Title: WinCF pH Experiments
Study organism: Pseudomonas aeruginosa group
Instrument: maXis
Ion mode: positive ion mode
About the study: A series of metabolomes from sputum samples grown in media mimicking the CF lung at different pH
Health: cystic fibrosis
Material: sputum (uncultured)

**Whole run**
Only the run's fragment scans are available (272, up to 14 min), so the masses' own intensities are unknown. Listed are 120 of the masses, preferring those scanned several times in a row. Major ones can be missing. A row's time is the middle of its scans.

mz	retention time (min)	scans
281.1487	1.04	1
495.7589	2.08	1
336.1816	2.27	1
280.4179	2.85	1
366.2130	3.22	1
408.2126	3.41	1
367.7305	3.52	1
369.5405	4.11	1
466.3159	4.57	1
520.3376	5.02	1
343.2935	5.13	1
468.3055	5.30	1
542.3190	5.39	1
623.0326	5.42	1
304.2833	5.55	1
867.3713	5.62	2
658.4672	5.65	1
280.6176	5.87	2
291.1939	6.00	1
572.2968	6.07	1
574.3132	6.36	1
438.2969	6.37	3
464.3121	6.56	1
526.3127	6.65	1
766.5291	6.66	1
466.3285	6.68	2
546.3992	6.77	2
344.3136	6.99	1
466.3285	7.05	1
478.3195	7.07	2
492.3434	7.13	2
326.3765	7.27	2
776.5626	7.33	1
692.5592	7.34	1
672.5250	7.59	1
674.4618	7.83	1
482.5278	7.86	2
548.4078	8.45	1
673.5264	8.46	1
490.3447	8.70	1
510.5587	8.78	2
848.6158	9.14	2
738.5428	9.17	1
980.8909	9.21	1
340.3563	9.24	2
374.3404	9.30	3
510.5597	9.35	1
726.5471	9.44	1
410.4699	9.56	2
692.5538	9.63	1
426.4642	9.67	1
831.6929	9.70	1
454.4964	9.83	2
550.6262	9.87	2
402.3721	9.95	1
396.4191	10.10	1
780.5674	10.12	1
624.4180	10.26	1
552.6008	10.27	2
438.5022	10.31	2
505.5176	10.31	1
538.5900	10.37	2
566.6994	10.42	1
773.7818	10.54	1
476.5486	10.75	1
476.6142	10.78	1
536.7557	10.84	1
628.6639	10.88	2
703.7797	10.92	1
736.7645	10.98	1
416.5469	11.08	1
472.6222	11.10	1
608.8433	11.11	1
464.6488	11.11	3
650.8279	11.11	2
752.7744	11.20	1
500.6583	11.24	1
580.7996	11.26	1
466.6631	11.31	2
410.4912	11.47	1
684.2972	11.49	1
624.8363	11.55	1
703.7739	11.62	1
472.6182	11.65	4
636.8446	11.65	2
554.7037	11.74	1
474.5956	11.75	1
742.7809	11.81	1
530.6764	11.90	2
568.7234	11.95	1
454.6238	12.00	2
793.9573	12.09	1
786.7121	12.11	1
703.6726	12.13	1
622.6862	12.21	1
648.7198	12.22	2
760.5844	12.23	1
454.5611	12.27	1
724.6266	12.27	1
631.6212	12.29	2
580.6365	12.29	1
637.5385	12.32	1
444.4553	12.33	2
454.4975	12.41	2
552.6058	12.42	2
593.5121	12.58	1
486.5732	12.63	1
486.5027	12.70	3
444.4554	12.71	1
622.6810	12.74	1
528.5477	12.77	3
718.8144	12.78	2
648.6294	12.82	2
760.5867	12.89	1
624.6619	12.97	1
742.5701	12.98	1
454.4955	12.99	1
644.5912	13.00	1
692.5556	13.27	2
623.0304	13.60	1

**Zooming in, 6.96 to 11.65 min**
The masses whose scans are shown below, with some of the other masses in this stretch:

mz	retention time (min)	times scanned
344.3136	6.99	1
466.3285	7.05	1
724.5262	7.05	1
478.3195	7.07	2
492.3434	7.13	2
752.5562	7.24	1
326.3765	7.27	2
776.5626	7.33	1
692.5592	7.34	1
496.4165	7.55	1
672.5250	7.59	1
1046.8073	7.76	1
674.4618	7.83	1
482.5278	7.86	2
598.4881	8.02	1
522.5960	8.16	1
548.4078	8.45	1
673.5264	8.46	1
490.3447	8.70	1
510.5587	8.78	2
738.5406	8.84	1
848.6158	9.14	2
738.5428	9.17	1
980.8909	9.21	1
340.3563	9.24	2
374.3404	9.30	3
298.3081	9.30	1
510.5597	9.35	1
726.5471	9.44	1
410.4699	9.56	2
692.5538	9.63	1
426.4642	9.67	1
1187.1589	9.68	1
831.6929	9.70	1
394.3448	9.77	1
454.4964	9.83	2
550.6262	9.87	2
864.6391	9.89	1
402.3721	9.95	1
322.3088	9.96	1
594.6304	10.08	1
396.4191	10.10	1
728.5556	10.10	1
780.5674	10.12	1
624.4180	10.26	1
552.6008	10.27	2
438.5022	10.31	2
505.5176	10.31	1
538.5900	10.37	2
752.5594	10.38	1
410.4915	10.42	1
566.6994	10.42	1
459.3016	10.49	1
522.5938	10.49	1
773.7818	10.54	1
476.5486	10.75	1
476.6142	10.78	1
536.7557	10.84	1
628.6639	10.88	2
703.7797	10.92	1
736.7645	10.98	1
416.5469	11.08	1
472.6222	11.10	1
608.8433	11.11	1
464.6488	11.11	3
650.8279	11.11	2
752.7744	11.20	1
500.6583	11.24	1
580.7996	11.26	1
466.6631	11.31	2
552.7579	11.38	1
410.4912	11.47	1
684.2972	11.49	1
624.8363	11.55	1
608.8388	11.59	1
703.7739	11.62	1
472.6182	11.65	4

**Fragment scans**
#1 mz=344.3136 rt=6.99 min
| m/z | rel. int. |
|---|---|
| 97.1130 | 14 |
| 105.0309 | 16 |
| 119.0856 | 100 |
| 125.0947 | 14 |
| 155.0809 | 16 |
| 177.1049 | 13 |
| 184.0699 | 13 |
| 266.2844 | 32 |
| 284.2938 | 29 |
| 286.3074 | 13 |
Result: Neutral losses: C2H4O2 to 284.2938. Small ions: 119.0856 C9H11+. Candidate ion formulas, none certain: C20H42NO3+ 0.19.

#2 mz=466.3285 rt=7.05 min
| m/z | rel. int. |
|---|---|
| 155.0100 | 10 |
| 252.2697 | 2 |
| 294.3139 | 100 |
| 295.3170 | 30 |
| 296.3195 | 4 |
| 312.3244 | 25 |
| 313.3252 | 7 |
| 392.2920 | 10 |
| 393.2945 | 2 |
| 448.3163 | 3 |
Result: Ion C23H49NO6P+, likely [M+H]+ of C23H48NO6P; structure open. Confidence 0.97. Class: Glycerophospholipids.
Assigned peaks:
  m/z 392.2920 C20H43NO4P+ (C3H6O2 lost)
  m/z 312.3244 C20H42NO+
  m/z 294.3139 C20H40N+
  m/z 155.0100 C3H8O5P+
Chance of each structure for C23H48NO6P [M+H]+:
  CCCCCCCCC=CCCCCCCCCNCCOP(=O)(O)OCC(O)CO (in silico), p=0.09
  none of these, p=0.91

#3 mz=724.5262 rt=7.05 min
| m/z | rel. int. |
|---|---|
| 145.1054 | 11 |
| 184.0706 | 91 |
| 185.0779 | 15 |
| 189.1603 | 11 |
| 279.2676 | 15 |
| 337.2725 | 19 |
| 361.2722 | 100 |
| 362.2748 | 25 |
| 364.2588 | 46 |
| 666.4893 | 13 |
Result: Ion C41H75NO7P+, likely [M+H]+ of C41H74NO7P; structure open. Confidence 0.93. Class: Glycerophospholipids.
Assigned peaks:
  m/z 666.4893 C38H69NO6P+ (C3H6O lost)
  m/z 364.2588 C18H39NO4P+
  m/z 361.2722 C23H37O3+
  m/z 337.2725 C21H37O3+
  m/z 279.2676 C19H35O+

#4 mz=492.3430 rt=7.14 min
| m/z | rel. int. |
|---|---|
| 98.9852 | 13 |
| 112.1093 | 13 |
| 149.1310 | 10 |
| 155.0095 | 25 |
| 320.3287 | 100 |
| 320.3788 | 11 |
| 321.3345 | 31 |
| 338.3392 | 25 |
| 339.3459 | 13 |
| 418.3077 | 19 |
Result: A weak lead: LPE O-20:2, C25H50NO6P, [M+H]+. A better scan would help confirm this. Confidence 0.59.
Assigned peaks:
  m/z 418.3077 C22H45NO4P+ (C3H6O2 lost)
  m/z 338.3392 C22H44NO+
  m/z 320.3287 C22H42N+
  m/z 155.0095 C3H8O5P+

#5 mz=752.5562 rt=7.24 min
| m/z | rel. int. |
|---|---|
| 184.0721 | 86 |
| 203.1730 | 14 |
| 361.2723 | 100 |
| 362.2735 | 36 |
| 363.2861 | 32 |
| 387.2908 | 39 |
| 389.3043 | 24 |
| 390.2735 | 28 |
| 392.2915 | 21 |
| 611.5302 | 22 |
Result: Ion formula C43H79NO7P+; adduct and structure open. Confidence 0.93. Class: Glycerophospholipids.
Assigned peaks:
  m/z 392.2915 C20H43NO4P+
  m/z 390.2735 C24H38O4+•
  m/z 389.3043 C25H41O3+
  m/z 387.2908 C25H39O3+
  m/z 361.2723 C23H37O3+
  m/z 184.0721 C5H15NO4P+

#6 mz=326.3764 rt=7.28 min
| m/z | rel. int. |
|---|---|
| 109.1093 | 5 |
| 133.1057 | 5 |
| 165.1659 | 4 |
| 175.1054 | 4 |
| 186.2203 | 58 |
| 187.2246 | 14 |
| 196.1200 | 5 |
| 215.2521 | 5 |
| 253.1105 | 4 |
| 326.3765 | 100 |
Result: [M]+ of C22H48N; a weak lead is Didecyl-dimethylammonium, CCCCCCCCCC[N+](C)(C)CCCCCCCCCC or something close to it. A better scan would help confirm this. Confidence 0.55.
Assigned peaks:
  m/z 326.3765 precursor
  m/z 186.2203 C12H28N+
Chance of each structure for C22H48N [M]+:
  Didecyl-dimethylammonium, CCCCCCCCCC[N+](C)(C)CCCCCCCCCC, p=0.30
  none of these, p=0.70

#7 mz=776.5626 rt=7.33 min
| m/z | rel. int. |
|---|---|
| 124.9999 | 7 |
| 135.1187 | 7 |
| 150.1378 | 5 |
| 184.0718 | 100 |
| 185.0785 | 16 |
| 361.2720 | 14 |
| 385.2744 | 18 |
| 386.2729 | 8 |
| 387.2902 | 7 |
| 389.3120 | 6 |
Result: Formula only (level 4): ion C45H79NO7P+; adduct uncertain.
Assigned peaks:
  m/z 387.2902 C25H39O3+
  m/z 385.2744 C25H37O3+
  m/z 361.2720 C23H37O3+
  m/z 124.9999 C2H6O4P+

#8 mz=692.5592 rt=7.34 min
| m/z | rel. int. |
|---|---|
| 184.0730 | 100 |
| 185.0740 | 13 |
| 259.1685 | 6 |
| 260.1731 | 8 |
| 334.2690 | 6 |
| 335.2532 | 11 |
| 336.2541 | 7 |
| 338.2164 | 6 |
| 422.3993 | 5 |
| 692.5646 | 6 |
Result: [M+H]+ of PC O-30:0, C38H78NO7P (rule-based lipid annotation).
Assigned peaks:
  m/z 692.5646 precursor
  m/z 422.3993 C27H52NO2+
  m/z 336.2541 C20H34NO3+
  m/z 259.1685 C17H23O2+
  m/z 184.0730 C5H15NO4P+

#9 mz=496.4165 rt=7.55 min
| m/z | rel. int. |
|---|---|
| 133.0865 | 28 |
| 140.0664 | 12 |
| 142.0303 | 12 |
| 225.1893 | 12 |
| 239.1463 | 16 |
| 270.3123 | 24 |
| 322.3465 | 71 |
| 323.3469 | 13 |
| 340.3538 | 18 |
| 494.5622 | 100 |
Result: Small ions: 133.0865 C6H13O3+.

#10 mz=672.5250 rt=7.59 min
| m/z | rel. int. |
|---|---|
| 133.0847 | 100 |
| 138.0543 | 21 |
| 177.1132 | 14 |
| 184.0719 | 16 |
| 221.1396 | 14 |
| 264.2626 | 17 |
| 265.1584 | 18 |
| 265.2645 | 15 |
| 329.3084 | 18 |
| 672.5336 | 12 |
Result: Tentative composition C34H74NO11+. Confidence 0.58.
Assigned peaks:
  m/z 329.3084 C23H39N+•
  m/z 265.1584 C19H21O+
  m/z 221.1396 C13H19NO2+•
  m/z 133.0847 C6H13O3+

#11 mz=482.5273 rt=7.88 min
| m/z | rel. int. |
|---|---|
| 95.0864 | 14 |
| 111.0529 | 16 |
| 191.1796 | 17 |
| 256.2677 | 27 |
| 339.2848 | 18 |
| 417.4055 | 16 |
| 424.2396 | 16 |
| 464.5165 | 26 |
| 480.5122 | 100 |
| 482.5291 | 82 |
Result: Neutral losses: H2O to 464.5165. Candidate ion formulas, none certain: C32H68NO+ 0.56. The first would be C32H67NO as [M+H]+. If C32H68NO+: peaks explained: 464.5165 C32H66N+, 95.0864 C7H11+.

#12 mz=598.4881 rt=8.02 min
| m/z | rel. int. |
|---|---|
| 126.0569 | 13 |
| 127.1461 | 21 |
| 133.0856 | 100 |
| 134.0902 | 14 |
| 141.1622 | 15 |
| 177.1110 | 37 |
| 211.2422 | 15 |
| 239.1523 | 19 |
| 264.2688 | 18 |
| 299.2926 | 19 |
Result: Tentative composition C31H68NO9+. Confidence 0.58.
Assigned peaks:
  m/z 299.2926 C19H39O2+
  m/z 264.2688 C18H34N+
  m/z 239.1523 C13H21NO3+•
  m/z 211.2422 C15H31+
Chance of each structure for C31H64O9 [M+NH4]+:
  CCCCCCCCCCCCCCCOCCOCCOCCOCCOCCOCCOCCOCCO, p=0.15
  none of these, p=0.85

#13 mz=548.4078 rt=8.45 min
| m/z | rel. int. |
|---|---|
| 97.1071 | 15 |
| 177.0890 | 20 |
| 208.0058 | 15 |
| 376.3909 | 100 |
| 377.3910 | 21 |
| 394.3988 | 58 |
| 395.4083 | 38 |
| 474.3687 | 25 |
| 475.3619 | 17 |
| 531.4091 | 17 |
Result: Tentative composition C29H59NO6P+. A better scan would help confirm this.

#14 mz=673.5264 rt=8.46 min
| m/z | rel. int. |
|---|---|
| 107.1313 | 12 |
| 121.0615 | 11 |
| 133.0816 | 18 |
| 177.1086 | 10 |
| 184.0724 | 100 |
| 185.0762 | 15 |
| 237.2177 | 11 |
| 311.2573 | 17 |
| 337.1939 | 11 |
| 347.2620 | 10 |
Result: SM 32:2;O2, C37H73N2O6P, [M+H]+; sphingomyelin by its class-specific fragments. Sum composition; the individual chains are not resolved.
Assigned peaks:
  m/z 311.2573 C19H35O3+
  m/z 184.0724 C5H15NO4P+
  m/z 121.0615 C3H9N2O3+

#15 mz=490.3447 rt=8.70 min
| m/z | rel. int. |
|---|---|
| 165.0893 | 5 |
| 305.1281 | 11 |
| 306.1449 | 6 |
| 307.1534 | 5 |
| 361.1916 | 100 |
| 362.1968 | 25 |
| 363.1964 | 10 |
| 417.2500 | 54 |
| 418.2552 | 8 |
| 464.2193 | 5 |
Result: Tentative composition C31H44N3O2+. A better scan would help confirm this. Confidence 0.84.
Assigned peaks:
  m/z 361.1916 C23H25N2O2+
  m/z 305.1281 C19H17N2O2+

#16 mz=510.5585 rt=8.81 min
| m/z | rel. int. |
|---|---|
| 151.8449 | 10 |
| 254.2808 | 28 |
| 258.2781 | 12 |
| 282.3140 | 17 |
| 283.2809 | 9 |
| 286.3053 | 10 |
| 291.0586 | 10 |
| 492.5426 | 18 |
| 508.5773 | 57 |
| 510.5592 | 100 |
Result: Tentative composition C34H72NO+. A better scan would help confirm this.

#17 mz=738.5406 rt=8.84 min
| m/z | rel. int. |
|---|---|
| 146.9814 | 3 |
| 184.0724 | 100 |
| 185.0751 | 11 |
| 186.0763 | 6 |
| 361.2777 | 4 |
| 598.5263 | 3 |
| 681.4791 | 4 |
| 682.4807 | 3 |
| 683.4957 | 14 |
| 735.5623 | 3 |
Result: Ion C42H77NO7P+, likely [M+H]+ of C42H76NO7P; structure open. Confidence 0.90. Class: Glycerophospholipids.
Assigned peaks:
  m/z 683.4957 C39H72O7P+ (C3H5N lost)
  m/z 184.0724 C5H15NO4P+

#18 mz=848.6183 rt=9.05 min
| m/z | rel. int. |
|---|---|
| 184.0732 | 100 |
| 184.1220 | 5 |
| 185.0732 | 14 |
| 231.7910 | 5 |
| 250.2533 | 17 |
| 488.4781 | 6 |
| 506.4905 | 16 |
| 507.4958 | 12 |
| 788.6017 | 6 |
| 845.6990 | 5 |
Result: Ion formula C49H87NO8P+; adduct and structure open. Confidence 0.95. Class: Glycerophospholipids.
Assigned peaks:
  m/z 506.4905 C33H64NO2+
  m/z 250.2533 C17H32N+
  m/z 184.0732 C5H15NO4P+

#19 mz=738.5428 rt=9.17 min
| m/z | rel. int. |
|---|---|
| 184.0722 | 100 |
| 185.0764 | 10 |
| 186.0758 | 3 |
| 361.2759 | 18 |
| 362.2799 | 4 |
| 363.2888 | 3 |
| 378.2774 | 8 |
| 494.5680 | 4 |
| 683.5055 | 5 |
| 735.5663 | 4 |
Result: Ion C42H77NO7P+, likely [M+H]+ of C42H76NO7P; structure open. Confidence 0.91. Class: Glycerophospholipids.
Assigned peaks:
  m/z 184.0722 C5H15NO4P+

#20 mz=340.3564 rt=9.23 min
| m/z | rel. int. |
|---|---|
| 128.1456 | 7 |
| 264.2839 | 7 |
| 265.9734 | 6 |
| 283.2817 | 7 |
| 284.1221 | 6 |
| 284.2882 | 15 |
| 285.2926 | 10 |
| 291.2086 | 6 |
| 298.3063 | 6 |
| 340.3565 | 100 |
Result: Not annotated.

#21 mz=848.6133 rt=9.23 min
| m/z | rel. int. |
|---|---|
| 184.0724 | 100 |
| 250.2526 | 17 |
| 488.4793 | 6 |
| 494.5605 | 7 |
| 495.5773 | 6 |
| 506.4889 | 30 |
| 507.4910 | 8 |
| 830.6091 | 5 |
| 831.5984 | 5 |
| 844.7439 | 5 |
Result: Ion C49H87NO8P+, likely [M+H]+ of C49H86NO8P; structure open. Confidence 0.75. Class: Glycerophospholipids.
Assigned peaks:
  m/z 830.6091 C49H85NO7P+ (H2O lost)
  m/z 488.4793 C33H62NO+
  m/z 250.2526 C17H32N+
  m/z 184.0724 C5H15NO4P+

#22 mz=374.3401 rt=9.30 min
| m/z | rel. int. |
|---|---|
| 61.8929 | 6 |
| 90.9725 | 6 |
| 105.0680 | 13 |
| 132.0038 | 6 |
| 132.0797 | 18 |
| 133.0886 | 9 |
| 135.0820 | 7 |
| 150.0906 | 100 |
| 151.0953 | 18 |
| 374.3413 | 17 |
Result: Tentative composition C25H44NO+. A better scan would help confirm this. Confidence 0.75.
Assigned peaks:
  m/z 374.3413 precursor
  m/z 150.0906 C9H12NO+
  m/z 132.0797 C9H10N+

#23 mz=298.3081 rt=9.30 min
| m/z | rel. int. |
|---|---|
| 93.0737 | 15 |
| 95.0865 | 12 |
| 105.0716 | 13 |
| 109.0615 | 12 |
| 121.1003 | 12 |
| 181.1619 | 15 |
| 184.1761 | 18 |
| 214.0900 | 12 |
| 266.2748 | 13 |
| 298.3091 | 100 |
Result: Tentative composition C19H40NO+. A better scan would help confirm this.

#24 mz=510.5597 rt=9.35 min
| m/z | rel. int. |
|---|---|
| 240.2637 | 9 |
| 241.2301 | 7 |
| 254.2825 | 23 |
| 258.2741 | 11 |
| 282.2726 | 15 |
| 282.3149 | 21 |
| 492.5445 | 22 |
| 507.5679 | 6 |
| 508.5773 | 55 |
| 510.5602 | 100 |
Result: Tentative composition C34H72NO+.

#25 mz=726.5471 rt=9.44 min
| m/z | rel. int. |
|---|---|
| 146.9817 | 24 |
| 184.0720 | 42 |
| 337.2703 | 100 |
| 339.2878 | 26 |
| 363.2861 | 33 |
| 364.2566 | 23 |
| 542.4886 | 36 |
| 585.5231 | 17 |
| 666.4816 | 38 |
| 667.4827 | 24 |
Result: Tentative composition C41H77NO7P+. A better scan would help confirm this.

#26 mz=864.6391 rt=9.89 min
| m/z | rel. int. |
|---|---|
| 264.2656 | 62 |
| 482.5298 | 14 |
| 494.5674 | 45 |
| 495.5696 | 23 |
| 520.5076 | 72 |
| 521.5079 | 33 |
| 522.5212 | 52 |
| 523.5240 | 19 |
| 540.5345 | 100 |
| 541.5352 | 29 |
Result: Ion C46H90NO13+, likely [M+H]+ of C46H89NO13; structure open. Confidence 0.91. Class: Sphingolipids.
Assigned peaks:
  m/z 540.5345 C34H70NO3+
  m/z 522.5212 C34H68NO2+
  m/z 520.5076 C34H66NO2+
  m/z 494.5674 C34H72N+
  m/z 482.5298 C32H68NO+

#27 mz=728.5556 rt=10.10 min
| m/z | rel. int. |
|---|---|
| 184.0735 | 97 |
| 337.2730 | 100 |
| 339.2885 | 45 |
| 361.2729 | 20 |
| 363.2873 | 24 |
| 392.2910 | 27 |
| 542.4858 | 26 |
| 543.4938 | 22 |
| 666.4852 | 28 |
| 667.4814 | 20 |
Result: Ion formula C41H79NO7P+; adduct and structure open. Confidence 1.00. Class: Glycerophospholipids.
Assigned peaks:
  m/z 666.4852 C38H69NO6P+
  m/z 543.4938 C40H63+
  m/z 542.4858 C40H62+•
  m/z 392.2910 C20H43NO4P+
  m/z 363.2873 C23H39O3+
  m/z 361.2729 C23H37O3+
  m/z 339.2885 C21H39O3+
  m/z 337.2730 C21H37O3+
  m/z 184.0735 C5H15NO4P+

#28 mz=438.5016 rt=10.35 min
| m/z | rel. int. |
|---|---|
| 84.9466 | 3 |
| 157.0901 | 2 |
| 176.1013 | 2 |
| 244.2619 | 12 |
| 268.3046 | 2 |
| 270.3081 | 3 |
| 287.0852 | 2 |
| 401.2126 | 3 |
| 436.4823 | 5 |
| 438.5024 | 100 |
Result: Tentative composition C30H64N+. A better scan would help confirm this.

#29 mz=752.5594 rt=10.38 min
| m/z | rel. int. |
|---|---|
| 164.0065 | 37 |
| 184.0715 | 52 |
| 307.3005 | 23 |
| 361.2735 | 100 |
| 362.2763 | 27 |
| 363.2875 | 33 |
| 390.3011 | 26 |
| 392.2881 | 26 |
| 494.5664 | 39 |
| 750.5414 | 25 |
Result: Ion formula C43H79NO7P+; adduct and structure open. Confidence 0.97. Class: Glycerophospholipids.
Assigned peaks:
  m/z 494.5664 C34H72N+
  m/z 390.3011 C24H40NO3+
  m/z 363.2875 C23H39O3+
  m/z 361.2735 C23H37O3+
  m/z 307.3005 C21H39O+

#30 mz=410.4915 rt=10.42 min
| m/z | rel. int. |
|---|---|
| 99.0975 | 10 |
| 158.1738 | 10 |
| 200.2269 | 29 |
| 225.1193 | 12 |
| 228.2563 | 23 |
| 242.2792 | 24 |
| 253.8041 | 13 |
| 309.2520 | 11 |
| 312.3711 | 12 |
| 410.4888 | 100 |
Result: Unknown.

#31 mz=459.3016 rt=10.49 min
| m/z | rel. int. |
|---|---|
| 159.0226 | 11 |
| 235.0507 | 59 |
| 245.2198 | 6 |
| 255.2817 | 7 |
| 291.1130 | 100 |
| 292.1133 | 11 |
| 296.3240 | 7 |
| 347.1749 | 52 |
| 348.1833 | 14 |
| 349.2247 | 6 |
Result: Ion C28H44O3P+, likely [M+H]+ of C28H43O3P; structure open. Confidence 0.87. Class: Benzene and substituted derivatives.
Assigned peaks:
  m/z 348.1833 C20H29O3P+•
  m/z 347.1749 C20H28O3P+
  m/z 291.1130 C16H20O3P+
  m/z 235.0507 C12H12O3P+
Chance of each structure for C28H43O3P [M+H]+:
  bis(2,4-ditert-butylphenyl) hydrogen phosphite, CC(C)(C)c1ccc(OP(O)Oc2ccc(C(C)(C)C)cc2C(C)(C)C)c(C(C)(C)C)c1, p=0.49
  bis(3,5-ditert-butylphenyl) hydrogen phosphite, CC(C)(C)c1cc(OP(O)Oc2cc(C(C)(C)C)cc(C(C)(C)C)c2)cc(C(C)(C)C)c1, p=0.03
  bis(3,4-ditert-butylphenyl) hydrogen phosphite, CC(C)(C)c1ccc(OP(O)Oc2ccc(C(C)(C)C)c(C(C)(C)C)c2)cc1C(C)(C)C, p=0.03
  none of these, p=0.45

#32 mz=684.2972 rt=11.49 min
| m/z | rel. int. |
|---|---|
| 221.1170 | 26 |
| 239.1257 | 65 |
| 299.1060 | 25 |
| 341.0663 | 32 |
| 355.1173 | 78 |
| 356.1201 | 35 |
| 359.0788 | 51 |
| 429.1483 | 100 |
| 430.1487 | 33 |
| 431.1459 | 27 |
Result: No annotation.

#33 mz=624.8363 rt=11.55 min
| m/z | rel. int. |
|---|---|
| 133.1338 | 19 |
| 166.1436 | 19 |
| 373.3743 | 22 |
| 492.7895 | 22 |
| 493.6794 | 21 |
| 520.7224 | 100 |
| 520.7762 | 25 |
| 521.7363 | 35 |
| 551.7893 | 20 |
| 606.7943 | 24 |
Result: Small ions: 133.1338 C6H17N2O+.

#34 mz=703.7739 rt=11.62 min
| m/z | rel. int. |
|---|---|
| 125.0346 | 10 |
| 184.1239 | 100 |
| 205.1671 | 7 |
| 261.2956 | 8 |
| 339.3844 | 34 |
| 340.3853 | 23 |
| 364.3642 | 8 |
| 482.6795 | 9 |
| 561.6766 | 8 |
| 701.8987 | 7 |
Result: No confident match or formula.

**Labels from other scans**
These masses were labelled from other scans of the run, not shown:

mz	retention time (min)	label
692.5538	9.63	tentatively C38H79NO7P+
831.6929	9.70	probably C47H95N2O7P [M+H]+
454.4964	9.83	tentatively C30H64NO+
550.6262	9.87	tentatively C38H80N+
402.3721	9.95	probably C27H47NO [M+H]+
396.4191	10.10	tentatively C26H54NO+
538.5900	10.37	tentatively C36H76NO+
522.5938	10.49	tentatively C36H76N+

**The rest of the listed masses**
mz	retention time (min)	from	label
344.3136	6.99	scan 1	unassigned
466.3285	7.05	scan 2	probably C23H48NO6P [M+H]+
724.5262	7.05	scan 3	probably C41H74NO7P [M+H]+
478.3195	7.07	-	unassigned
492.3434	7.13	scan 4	tentatively LPE O-20:2, C25H50NO6P [M+H]+
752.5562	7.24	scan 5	C43H79NO7P+
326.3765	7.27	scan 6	tentatively Didecyl-dimethylammonium or an isomer, C22H48N [M]+, usually a lab contaminant
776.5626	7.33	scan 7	C45H79NO7P+
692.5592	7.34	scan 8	PC O-30:0, C38H78NO7P [M+H]+
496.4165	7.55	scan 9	unassigned
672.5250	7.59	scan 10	tentatively C34H74NO11+
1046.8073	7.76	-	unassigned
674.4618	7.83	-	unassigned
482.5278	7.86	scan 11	unassigned
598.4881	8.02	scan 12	tentatively C31H68NO9+
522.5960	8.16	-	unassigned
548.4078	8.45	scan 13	tentatively C29H59NO6P+
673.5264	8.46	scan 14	SM 32:2;O2, C37H73N2O6P [M+H]+
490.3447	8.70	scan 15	tentatively C31H44N3O2+
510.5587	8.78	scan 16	tentatively C34H72NO+
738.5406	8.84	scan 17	probably C42H76NO7P [M+H]+
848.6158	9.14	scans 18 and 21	probably C49H86NO8P [M+H]+
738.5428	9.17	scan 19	probably C42H76NO7P [M+H]+
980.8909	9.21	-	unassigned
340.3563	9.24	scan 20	unassigned
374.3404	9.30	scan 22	tentatively C25H44NO+
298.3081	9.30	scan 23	tentatively C19H40NO+
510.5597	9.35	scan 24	tentatively C34H72NO+
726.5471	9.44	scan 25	tentatively C41H77NO7P+
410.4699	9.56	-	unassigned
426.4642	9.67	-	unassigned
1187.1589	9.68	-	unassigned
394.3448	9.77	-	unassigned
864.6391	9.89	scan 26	probably C46H89NO13 [M+H]+
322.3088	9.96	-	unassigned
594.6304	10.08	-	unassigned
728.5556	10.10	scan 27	C41H79NO7P+
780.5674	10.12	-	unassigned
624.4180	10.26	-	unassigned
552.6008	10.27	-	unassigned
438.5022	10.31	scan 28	tentatively C30H64N+
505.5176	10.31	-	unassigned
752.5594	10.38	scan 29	C43H79NO7P+
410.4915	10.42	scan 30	unassigned
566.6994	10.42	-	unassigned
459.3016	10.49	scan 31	probably C28H43O3P [M+H]+
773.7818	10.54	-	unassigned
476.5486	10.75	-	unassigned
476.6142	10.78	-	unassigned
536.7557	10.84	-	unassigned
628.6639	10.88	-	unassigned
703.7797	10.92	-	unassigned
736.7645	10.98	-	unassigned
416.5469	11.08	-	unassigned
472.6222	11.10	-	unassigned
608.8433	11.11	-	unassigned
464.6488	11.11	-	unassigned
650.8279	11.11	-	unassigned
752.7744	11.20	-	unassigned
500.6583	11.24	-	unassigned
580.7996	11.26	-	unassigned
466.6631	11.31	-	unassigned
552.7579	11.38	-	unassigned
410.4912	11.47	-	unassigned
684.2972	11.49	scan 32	unassigned
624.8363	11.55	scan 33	unassigned
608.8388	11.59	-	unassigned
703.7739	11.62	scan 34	unassigned
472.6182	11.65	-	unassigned